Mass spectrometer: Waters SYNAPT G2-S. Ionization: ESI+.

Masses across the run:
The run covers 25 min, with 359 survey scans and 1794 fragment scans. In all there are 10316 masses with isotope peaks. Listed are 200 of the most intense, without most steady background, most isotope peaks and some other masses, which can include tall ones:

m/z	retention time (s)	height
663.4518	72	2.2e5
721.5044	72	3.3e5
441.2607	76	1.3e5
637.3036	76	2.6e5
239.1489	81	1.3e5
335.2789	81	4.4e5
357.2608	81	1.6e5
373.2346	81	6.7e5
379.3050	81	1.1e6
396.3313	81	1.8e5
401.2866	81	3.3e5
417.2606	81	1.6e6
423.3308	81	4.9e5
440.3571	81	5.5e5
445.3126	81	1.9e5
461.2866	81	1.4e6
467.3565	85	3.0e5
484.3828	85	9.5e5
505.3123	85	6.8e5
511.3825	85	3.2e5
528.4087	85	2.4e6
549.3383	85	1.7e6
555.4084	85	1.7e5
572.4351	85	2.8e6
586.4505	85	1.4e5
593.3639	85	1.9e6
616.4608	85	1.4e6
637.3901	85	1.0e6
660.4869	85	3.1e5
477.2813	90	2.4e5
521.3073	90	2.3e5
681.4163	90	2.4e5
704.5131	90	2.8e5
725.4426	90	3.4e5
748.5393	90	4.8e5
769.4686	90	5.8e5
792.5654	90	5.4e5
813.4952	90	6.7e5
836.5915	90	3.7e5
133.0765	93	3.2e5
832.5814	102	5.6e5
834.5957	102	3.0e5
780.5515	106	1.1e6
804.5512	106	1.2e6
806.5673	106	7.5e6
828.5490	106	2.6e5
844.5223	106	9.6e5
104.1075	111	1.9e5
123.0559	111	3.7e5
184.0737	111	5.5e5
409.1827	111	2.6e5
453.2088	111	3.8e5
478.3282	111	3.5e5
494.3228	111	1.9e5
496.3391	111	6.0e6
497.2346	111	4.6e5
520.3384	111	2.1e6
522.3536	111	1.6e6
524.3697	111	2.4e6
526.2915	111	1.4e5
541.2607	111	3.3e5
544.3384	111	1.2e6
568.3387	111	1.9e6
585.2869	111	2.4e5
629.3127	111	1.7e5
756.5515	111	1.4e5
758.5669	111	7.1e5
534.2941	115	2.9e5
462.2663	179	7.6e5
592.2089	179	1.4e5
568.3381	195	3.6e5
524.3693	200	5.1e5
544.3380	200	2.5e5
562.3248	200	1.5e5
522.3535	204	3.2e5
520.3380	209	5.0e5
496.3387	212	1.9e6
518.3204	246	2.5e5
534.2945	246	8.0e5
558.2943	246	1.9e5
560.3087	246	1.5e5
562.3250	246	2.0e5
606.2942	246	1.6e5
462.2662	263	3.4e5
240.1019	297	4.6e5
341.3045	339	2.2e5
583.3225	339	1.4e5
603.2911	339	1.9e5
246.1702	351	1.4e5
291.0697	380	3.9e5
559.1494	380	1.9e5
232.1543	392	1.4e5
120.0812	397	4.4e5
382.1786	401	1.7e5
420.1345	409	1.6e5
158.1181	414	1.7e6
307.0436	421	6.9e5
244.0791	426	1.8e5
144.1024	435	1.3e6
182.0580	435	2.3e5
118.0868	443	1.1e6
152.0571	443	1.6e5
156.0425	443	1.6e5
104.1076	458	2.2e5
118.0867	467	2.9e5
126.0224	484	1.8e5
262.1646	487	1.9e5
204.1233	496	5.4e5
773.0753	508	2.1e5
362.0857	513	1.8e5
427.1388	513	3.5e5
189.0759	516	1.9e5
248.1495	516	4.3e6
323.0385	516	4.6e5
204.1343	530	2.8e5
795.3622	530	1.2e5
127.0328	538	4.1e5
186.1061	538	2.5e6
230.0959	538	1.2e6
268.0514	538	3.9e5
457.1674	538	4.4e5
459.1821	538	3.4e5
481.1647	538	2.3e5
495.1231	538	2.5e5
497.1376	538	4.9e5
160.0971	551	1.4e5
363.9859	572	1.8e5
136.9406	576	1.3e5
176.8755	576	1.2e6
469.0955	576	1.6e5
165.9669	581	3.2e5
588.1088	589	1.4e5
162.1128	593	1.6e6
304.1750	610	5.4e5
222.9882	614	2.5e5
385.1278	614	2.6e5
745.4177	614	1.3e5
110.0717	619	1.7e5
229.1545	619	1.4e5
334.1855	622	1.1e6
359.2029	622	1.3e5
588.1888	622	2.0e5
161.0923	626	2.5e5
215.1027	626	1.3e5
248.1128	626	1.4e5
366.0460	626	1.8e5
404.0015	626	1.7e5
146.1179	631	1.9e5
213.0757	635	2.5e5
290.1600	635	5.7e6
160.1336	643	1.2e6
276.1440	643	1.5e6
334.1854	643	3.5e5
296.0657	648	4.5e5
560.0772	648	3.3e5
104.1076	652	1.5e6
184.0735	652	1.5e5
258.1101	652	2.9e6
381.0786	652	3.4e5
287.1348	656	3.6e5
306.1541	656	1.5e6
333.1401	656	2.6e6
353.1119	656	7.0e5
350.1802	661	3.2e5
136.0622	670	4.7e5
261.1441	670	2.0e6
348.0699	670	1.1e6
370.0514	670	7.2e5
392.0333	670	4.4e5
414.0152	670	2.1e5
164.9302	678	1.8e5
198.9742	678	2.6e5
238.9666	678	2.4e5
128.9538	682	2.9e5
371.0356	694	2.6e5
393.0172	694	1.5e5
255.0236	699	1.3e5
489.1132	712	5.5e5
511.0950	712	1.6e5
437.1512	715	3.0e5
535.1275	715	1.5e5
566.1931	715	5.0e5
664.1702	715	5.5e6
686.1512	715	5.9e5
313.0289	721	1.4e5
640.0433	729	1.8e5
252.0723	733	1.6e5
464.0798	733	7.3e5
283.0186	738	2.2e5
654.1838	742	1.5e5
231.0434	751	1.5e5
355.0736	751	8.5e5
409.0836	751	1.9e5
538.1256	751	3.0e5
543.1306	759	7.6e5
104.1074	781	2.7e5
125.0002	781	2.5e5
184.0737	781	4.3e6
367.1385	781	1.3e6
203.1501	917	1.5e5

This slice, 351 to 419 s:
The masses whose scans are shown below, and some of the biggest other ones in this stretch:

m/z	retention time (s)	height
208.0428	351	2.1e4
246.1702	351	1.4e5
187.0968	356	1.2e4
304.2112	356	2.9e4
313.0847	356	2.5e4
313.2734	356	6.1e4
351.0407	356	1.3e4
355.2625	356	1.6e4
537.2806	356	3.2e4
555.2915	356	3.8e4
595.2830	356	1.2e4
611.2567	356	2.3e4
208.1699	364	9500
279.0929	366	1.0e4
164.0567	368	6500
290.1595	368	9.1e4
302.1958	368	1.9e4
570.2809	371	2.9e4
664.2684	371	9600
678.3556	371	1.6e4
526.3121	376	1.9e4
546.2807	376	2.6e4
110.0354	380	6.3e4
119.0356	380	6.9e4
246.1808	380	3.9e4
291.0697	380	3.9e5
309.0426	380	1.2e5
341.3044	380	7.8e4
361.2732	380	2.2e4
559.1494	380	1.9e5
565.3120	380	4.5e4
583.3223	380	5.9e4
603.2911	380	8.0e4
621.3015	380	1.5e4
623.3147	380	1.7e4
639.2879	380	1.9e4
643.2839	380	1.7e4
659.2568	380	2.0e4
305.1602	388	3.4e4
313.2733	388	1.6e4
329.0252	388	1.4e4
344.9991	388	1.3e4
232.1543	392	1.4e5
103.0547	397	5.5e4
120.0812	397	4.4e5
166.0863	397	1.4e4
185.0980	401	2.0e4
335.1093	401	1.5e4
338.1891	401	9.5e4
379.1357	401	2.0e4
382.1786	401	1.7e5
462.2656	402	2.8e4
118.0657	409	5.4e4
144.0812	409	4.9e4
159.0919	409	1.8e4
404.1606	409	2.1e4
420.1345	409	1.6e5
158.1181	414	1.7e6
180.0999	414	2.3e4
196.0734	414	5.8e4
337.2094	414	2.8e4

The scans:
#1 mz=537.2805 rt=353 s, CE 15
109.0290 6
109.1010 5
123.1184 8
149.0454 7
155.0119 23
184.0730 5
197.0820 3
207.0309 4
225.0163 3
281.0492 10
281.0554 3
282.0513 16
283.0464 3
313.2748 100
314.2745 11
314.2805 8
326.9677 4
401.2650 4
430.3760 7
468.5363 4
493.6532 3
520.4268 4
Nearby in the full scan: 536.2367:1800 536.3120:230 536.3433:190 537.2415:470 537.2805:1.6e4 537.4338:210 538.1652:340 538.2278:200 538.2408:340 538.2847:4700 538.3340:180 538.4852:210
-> Small ions: 109.1010 C8H13+, 109.0290 C6H5O2+. Candidate ion formulas, none certain: C26H42N4O6P+ 0.35. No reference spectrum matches.

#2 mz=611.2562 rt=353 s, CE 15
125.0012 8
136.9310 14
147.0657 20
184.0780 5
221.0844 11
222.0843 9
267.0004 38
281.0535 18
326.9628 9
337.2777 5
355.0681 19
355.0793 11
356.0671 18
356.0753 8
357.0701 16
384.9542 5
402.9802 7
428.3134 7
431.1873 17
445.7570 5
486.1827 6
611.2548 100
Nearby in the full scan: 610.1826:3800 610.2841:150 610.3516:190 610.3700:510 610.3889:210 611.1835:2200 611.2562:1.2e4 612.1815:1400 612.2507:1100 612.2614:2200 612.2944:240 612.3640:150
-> No confident formula. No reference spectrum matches.

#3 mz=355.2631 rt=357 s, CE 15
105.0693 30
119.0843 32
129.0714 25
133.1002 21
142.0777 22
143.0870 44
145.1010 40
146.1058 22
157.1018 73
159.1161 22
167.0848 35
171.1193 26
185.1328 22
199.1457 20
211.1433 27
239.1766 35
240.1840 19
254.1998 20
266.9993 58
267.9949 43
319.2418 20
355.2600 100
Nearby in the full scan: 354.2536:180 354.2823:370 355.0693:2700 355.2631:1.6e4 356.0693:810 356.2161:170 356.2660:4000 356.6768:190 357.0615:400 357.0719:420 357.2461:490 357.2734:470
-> Tentative composition C24H35O2+. This scan alone may not settle the call.

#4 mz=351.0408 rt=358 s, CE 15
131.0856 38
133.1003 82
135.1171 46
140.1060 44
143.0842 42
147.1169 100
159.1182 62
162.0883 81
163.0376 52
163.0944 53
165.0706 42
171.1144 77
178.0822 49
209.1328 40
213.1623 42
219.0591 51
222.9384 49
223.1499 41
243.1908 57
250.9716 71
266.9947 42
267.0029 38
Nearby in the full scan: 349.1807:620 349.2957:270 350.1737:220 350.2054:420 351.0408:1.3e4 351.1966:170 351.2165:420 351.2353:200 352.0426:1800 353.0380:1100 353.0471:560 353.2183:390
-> The ion is C13H16KN2O5S+. This ion alone may not settle the call.

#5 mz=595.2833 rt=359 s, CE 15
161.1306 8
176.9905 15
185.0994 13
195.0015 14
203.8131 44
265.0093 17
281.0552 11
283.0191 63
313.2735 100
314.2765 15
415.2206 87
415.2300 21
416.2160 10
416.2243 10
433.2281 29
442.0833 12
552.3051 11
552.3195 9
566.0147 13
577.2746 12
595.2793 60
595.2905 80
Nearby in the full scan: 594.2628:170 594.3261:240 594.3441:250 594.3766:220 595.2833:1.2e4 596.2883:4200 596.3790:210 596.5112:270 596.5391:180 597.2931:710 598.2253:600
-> Probably LPI 16:0, C25H49O12P, as [M+Na]+.

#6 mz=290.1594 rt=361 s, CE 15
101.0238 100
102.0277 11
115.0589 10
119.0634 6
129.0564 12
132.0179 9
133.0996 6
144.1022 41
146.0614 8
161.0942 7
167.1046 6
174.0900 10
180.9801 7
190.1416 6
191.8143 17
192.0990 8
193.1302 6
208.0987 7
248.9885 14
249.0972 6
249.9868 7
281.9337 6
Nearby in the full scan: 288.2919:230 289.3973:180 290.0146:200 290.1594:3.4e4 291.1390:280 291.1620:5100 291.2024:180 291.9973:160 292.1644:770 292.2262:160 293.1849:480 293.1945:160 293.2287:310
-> Tentative composition C13H24NO6+.
Fragment ions:
146.0614: C9H8NO+
144.1022: C7H14NO2+
101.0238: C4H5O3+

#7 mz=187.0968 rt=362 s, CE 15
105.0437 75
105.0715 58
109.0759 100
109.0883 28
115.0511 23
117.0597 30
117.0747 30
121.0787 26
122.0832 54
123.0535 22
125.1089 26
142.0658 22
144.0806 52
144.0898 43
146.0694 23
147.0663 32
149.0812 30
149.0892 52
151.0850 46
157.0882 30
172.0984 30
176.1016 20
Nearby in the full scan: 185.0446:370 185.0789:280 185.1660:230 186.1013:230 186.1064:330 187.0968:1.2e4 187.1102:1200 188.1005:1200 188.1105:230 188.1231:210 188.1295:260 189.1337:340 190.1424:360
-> Neutral losses: CH2O to 157.0882. Small ions: 144.0806 C10H10N+, 142.0658 C10H8N+, 109.0759 C6H9N2+. No confident formula. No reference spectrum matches.

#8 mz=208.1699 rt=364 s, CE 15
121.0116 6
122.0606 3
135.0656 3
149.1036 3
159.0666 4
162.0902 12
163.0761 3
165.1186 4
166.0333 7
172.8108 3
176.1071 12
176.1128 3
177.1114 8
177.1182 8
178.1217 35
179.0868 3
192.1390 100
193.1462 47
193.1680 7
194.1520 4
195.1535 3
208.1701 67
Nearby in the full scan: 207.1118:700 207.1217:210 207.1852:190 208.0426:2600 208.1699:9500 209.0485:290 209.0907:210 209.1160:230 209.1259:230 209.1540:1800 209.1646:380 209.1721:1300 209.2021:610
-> Tentative composition C13H22NO+. This scan alone may not settle the call.
Fragment ions:
208.1701: C13H22NO+ precursor
193.1462: C12H19NO+•
192.1390: C12H18NO+ (CH4 lost)

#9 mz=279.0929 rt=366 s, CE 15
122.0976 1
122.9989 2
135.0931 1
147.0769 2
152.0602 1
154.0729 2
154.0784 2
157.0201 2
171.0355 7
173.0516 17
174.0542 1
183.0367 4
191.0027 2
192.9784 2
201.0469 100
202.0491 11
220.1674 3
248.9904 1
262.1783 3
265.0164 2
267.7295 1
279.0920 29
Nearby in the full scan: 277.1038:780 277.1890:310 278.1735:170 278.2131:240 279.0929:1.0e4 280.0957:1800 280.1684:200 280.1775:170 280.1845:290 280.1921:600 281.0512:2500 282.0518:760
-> [M+H]+ of C18H15OP; best candidate, uncertain: Triphenylphosphine oxide, O=P(c1ccccc1)(c1ccccc1)c1ccccc1. Class: Benzene and substituted derivatives. This scan alone may not settle the call.
Possible structures for C18H15OP [M+H]+ (probability):
Triphenylphosphine oxide, O=P(c1ccccc1)(c1ccccc1)c1ccccc1 (70%)
not listed (30%)
Fragment ions:
279.0920: C18H16OP+ precursor
201.0469: C12H10OP+ (C6H6 lost)

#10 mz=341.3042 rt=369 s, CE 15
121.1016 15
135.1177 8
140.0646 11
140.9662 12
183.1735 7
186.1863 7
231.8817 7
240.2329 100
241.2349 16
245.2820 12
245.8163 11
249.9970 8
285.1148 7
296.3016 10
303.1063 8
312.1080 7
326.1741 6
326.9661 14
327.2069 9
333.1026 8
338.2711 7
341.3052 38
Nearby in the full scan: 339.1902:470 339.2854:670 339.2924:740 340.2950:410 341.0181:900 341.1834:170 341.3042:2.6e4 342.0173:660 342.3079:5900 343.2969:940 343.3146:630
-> Tentative composition C21H41O3+. Much of the strong signal is not assigned to this ion.

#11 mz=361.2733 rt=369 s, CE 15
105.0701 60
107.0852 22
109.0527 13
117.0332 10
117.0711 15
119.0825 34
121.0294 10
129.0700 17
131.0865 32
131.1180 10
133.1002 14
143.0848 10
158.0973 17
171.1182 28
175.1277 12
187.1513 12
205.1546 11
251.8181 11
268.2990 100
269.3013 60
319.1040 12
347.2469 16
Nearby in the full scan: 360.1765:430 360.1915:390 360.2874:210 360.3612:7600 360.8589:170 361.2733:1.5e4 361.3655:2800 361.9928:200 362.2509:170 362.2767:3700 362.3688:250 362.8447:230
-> Tentative composition C23H37O3+.

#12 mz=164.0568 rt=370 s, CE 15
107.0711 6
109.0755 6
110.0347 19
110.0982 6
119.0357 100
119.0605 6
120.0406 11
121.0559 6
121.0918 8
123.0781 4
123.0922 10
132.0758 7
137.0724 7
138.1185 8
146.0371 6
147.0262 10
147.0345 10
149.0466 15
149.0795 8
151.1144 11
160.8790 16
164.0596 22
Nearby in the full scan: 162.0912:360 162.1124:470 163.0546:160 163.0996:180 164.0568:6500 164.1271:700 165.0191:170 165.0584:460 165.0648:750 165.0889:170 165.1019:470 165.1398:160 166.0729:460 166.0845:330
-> C6H6N5O+; most likely C6H5N5O as [M+H]+. No structure assigned.
Possible structures for C6H5N5O [M+H]+ (probability):
Pterin, Nc1nc(O)c2nccnc2n1 (39%)
7H-purine-6-carboxamide, NC(=O)c1ncnc2nc[nH]c12 (6%)
not listed (55%)
Fragment ions:
119.0357: C5H3N4+ (CH3NO lost)
110.0347: C4H4N3O+ (C2H2N2 lost)

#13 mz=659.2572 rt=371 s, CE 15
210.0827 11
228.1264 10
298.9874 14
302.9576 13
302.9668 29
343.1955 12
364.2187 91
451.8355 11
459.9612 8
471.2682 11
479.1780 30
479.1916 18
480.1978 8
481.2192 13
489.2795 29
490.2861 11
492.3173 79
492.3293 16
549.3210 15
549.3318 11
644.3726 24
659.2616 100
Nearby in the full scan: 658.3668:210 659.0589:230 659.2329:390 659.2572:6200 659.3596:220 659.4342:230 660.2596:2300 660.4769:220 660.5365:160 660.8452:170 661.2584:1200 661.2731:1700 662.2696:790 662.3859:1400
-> Tentatively the lipid LPI 20:4 (C29H49O12P, [M+K]+). This ion alone may not settle the call.
Fragment ions:
659.2616: C29H49KO12P+ precursor
490.2861: C28H43O5P+•
489.2795: C28H42O5P+
479.1780: C26H33KO4P+
471.2682: C28H40O4P+
302.9668: C8H9KO8P+
298.9874: C13H9KO4P+

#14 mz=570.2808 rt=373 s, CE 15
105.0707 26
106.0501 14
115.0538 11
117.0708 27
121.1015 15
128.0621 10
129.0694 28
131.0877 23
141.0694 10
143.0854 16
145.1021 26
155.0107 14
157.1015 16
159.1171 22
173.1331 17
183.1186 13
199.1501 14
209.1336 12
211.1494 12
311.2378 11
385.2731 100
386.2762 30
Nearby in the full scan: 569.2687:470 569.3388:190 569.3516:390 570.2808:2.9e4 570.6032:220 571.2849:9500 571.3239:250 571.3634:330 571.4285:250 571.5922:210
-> The ion is C28H45NO9P+.
Fragment ions:
311.2378: C22H31O+
211.1494: C16H19+
209.1336: C16H17+
173.1331: C13H17+
159.1171: C12H15+
157.1015: C12H13+
155.0107: C3H8O5P+
145.1021: C11H13+
143.0854: C11H11+
141.0694: C11H9+
129.0694: C10H9+
121.1015: C9H13+
117.0708: C9H9+
115.0538: C9H7+
106.0501: C3H8NO3+
105.0707: C8H9+

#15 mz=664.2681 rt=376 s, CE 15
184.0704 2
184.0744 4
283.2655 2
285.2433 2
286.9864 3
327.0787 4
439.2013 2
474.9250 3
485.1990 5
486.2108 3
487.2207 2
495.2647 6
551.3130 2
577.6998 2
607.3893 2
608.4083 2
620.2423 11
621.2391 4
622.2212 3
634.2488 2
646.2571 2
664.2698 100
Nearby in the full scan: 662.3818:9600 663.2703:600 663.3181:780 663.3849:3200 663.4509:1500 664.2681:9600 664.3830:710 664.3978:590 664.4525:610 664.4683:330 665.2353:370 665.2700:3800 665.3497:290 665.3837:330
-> Candidate ion formulas, none certain: C35H42N3O8S+ 0.21. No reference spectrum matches.

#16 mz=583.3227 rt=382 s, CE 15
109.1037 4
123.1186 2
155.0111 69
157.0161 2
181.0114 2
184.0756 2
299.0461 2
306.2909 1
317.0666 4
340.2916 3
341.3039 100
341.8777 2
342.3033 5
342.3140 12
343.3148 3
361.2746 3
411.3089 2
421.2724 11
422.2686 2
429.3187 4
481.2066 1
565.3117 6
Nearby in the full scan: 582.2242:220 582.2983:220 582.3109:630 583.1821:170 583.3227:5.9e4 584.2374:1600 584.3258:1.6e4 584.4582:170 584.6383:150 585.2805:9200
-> Tentative composition C27H52O11P+. This scan alone may not settle the call.

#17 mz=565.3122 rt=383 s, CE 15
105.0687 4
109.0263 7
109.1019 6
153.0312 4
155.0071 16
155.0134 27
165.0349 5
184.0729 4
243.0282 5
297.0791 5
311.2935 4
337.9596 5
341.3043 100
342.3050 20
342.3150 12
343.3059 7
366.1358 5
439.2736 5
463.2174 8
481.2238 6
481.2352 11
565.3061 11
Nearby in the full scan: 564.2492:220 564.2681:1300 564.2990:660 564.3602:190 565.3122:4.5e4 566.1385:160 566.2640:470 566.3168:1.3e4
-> Tentative composition C27H50O10P+. This ion alone may not settle the call.

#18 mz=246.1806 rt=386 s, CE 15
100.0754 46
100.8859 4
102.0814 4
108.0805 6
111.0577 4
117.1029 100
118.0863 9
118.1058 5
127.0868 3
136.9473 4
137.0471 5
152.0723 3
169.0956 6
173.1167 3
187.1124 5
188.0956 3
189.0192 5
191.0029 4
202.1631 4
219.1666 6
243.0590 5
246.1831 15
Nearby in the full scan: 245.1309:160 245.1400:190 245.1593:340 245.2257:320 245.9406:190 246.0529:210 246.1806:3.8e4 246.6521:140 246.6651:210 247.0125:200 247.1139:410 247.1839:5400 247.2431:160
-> Tentative composition C11H24N3O3+. This spectrum alone may not be enough to confirm it.
Possible structures for C11H24N3O3 [M]+ (probability):
C[N+](C)(C)CC(=O)NCCCCC(N)C(=O)O (15%)
C[N+](C)(C)CC(=O)NC(CCCCN)C(=O)O (in silico) (4%)
not listed (81%)
Fragment ions:
246.1831: C11H24N3O3+ precursor
118.0863: C5H12NO2+
117.1029: C5H13N2O+
108.0805: C7H10N+
100.0754: C5H10NO+

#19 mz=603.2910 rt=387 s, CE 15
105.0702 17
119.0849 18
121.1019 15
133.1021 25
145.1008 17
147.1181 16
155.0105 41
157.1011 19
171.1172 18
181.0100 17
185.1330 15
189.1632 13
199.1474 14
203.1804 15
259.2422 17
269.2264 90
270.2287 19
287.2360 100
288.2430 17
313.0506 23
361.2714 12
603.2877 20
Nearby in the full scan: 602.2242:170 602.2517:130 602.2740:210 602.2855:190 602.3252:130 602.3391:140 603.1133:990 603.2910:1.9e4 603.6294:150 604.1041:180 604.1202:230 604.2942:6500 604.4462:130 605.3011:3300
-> Tentative composition C29H48O11P+.
Fragment ions:
603.2877: C29H48O11P+ precursor
269.2264: C20H29+
259.2422: C19H31+
203.1804: C15H23+
185.1330: C14H17+
171.1172: C13H15+
157.1011: C12H13+
155.0105: C3H8O5P+
147.1181: C11H15+
145.1008: C11H13+
133.1021: C10H13+
121.1019: C9H13+
105.0702: C8H9+

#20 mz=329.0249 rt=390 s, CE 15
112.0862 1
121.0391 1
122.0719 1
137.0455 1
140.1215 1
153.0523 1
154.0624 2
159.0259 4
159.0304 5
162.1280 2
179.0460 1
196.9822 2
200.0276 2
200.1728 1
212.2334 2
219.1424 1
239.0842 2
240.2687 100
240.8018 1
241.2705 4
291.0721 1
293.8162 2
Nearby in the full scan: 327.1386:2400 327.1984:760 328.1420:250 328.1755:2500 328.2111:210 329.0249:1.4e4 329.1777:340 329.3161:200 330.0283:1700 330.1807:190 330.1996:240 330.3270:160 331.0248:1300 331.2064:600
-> Tentative composition C10H11KN4NaO5+. This ion alone may not settle the call. Much of the strong signal is not assigned to this ion.

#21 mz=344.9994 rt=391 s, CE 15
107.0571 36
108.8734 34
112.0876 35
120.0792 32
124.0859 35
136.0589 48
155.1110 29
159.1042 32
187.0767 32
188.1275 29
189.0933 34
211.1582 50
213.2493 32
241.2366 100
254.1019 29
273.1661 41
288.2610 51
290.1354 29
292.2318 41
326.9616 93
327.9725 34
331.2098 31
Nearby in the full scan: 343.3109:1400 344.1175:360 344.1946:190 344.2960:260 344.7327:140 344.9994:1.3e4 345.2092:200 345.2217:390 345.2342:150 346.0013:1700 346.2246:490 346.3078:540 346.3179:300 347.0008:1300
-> No confident formula. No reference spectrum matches.

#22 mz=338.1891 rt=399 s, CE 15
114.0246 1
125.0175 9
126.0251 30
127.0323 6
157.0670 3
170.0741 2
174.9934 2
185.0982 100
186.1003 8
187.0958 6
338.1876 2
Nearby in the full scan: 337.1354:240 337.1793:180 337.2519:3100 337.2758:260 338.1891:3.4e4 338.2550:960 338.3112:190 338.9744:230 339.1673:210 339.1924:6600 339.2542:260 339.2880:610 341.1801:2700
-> Candidate ion formulas, none certain: C17H28N3O2S+ 0.52. Top candidate: [M+H]+ of C17H27N3O2S. Under C17H28N3O2S+: fragments: 127.0323 C5H7N2S+, 125.0175 C5H5N2S+. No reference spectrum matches.

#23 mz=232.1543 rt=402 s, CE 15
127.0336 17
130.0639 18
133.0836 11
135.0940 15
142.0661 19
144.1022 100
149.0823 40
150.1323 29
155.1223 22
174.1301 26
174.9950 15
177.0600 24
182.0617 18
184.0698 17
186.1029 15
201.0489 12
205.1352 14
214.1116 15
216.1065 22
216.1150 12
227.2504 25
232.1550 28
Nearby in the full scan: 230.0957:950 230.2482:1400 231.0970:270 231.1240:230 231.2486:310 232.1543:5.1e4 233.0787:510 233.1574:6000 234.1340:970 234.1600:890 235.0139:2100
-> Tentative composition C11H22NO4+. Much of the strong signal is not assigned to this ion.

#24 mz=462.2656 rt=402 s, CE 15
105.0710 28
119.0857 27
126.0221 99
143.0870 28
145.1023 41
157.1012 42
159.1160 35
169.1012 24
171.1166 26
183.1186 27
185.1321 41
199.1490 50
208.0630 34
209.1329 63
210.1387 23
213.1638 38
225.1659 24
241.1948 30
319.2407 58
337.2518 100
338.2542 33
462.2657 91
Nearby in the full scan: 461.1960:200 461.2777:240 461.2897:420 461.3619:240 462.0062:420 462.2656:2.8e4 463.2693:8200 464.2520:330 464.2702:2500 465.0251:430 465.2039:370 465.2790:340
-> Small ions: 171.1166 C13H15+, 169.1012 C13H13+, 157.1012 C12H13+, 145.1023 C11H13+, 119.0857 C9H11+. No confident formula. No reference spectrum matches.

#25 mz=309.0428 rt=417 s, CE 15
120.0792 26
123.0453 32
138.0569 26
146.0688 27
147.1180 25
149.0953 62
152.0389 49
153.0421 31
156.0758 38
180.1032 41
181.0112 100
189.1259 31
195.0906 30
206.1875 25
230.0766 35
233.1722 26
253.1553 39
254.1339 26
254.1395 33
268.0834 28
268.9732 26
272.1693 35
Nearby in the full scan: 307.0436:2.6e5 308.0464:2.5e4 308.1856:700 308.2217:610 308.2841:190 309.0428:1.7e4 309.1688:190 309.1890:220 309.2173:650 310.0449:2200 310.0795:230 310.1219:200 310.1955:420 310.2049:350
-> No confident formula. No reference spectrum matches.

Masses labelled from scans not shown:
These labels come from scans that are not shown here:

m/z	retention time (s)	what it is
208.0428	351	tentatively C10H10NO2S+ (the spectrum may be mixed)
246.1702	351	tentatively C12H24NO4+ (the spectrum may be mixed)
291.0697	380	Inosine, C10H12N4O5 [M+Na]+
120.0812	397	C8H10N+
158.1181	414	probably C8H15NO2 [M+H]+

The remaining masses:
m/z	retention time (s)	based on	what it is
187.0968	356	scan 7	unknown
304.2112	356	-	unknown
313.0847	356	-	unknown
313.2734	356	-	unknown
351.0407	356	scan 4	probably C13H16KN2O5S+
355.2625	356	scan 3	tentatively C24H35O2+
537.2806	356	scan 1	unknown
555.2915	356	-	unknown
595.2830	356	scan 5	likely LPI 16:0, C25H49O12P [M+Na]+
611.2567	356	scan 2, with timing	probably [M+K]+ of the molecule that gives 595.2830 (likely LPI 16:0)
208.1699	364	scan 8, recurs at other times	tentatively C13H22NO+ (perhaps background, or a peak's tail)
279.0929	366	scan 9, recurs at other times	tentatively Triphenylphosphine oxide, C18H15OP [M+H]+, usually a lab contaminant (perhaps background, or a peak's tail)
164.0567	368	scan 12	probably C6H5N5O [M+H]+
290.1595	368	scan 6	tentatively C13H24NO6+
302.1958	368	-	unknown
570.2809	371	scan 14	C28H45NO9P+
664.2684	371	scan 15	unknown
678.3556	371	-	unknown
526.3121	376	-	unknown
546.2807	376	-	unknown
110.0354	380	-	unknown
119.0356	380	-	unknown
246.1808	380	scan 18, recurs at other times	tentatively C11H24N3O3+ (perhaps background, or a peak's tail)
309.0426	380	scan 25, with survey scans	probably an isotope peak of 307.0437
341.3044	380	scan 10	tentatively C21H41O3+ (the spectrum may be mixed)
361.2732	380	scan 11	tentatively C23H37O3+
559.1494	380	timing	probably [2M+Na]+ of the molecule that gives 291.0697 (Inosine)
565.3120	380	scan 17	tentatively C27H50O10P+
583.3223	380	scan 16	tentatively C27H52O11P+
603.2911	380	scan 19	tentatively C29H48O11P+
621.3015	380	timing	probably [M+H]+ of the molecule that gives 659.2568 (tentatively LPI 20:4)
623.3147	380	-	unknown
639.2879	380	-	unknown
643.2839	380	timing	probably [M+Na]+ of the molecule that gives 659.2568 (tentatively LPI 20:4)
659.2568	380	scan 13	tentatively LPI 20:4, C29H49O12P [M+K]+
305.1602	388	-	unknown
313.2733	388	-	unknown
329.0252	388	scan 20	tentatively C10H11KN4NaO5+ (the spectrum may be mixed)
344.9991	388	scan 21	unknown
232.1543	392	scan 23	tentatively C11H22NO4+ (the spectrum may be mixed)
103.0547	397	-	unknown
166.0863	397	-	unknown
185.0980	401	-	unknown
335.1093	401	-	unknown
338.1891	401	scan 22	unknown
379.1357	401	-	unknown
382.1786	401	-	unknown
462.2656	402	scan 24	unknown
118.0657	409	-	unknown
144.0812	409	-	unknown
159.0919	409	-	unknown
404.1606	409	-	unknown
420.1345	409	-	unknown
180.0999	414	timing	probably [M+Na]+ of the molecule that gives 158.1181 (C8H15NO2)
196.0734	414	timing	probably [M+K]+ of the molecule that gives 158.1181 (C8H15NO2)
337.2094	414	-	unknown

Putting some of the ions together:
- At 356 s, 2 masses probably come from one molecule, likely LPI 16:0 (C25H49O12P): 595.2830 [M+Na]+ and 611.2567 [M+K]+.
- At 380 s, 2 masses probably come from one molecule, Inosine (C10H12N4O5): 291.0697 [M+Na]+ and 559.1494 [2M+Na]+.
- At 380 s, 3 masses probably come from one molecule, tentatively LPI 20:4 (C29H49O12P): 659.2568 [M+K]+, 621.3015 [M+H]+ and 643.2839 [M+Na]+.
- At 414 s, 3 masses probably come from one molecule, C8H15NO2: 158.1181 [M+H]+, 180.0999 [M+Na]+ and 196.0734 [M+K]+.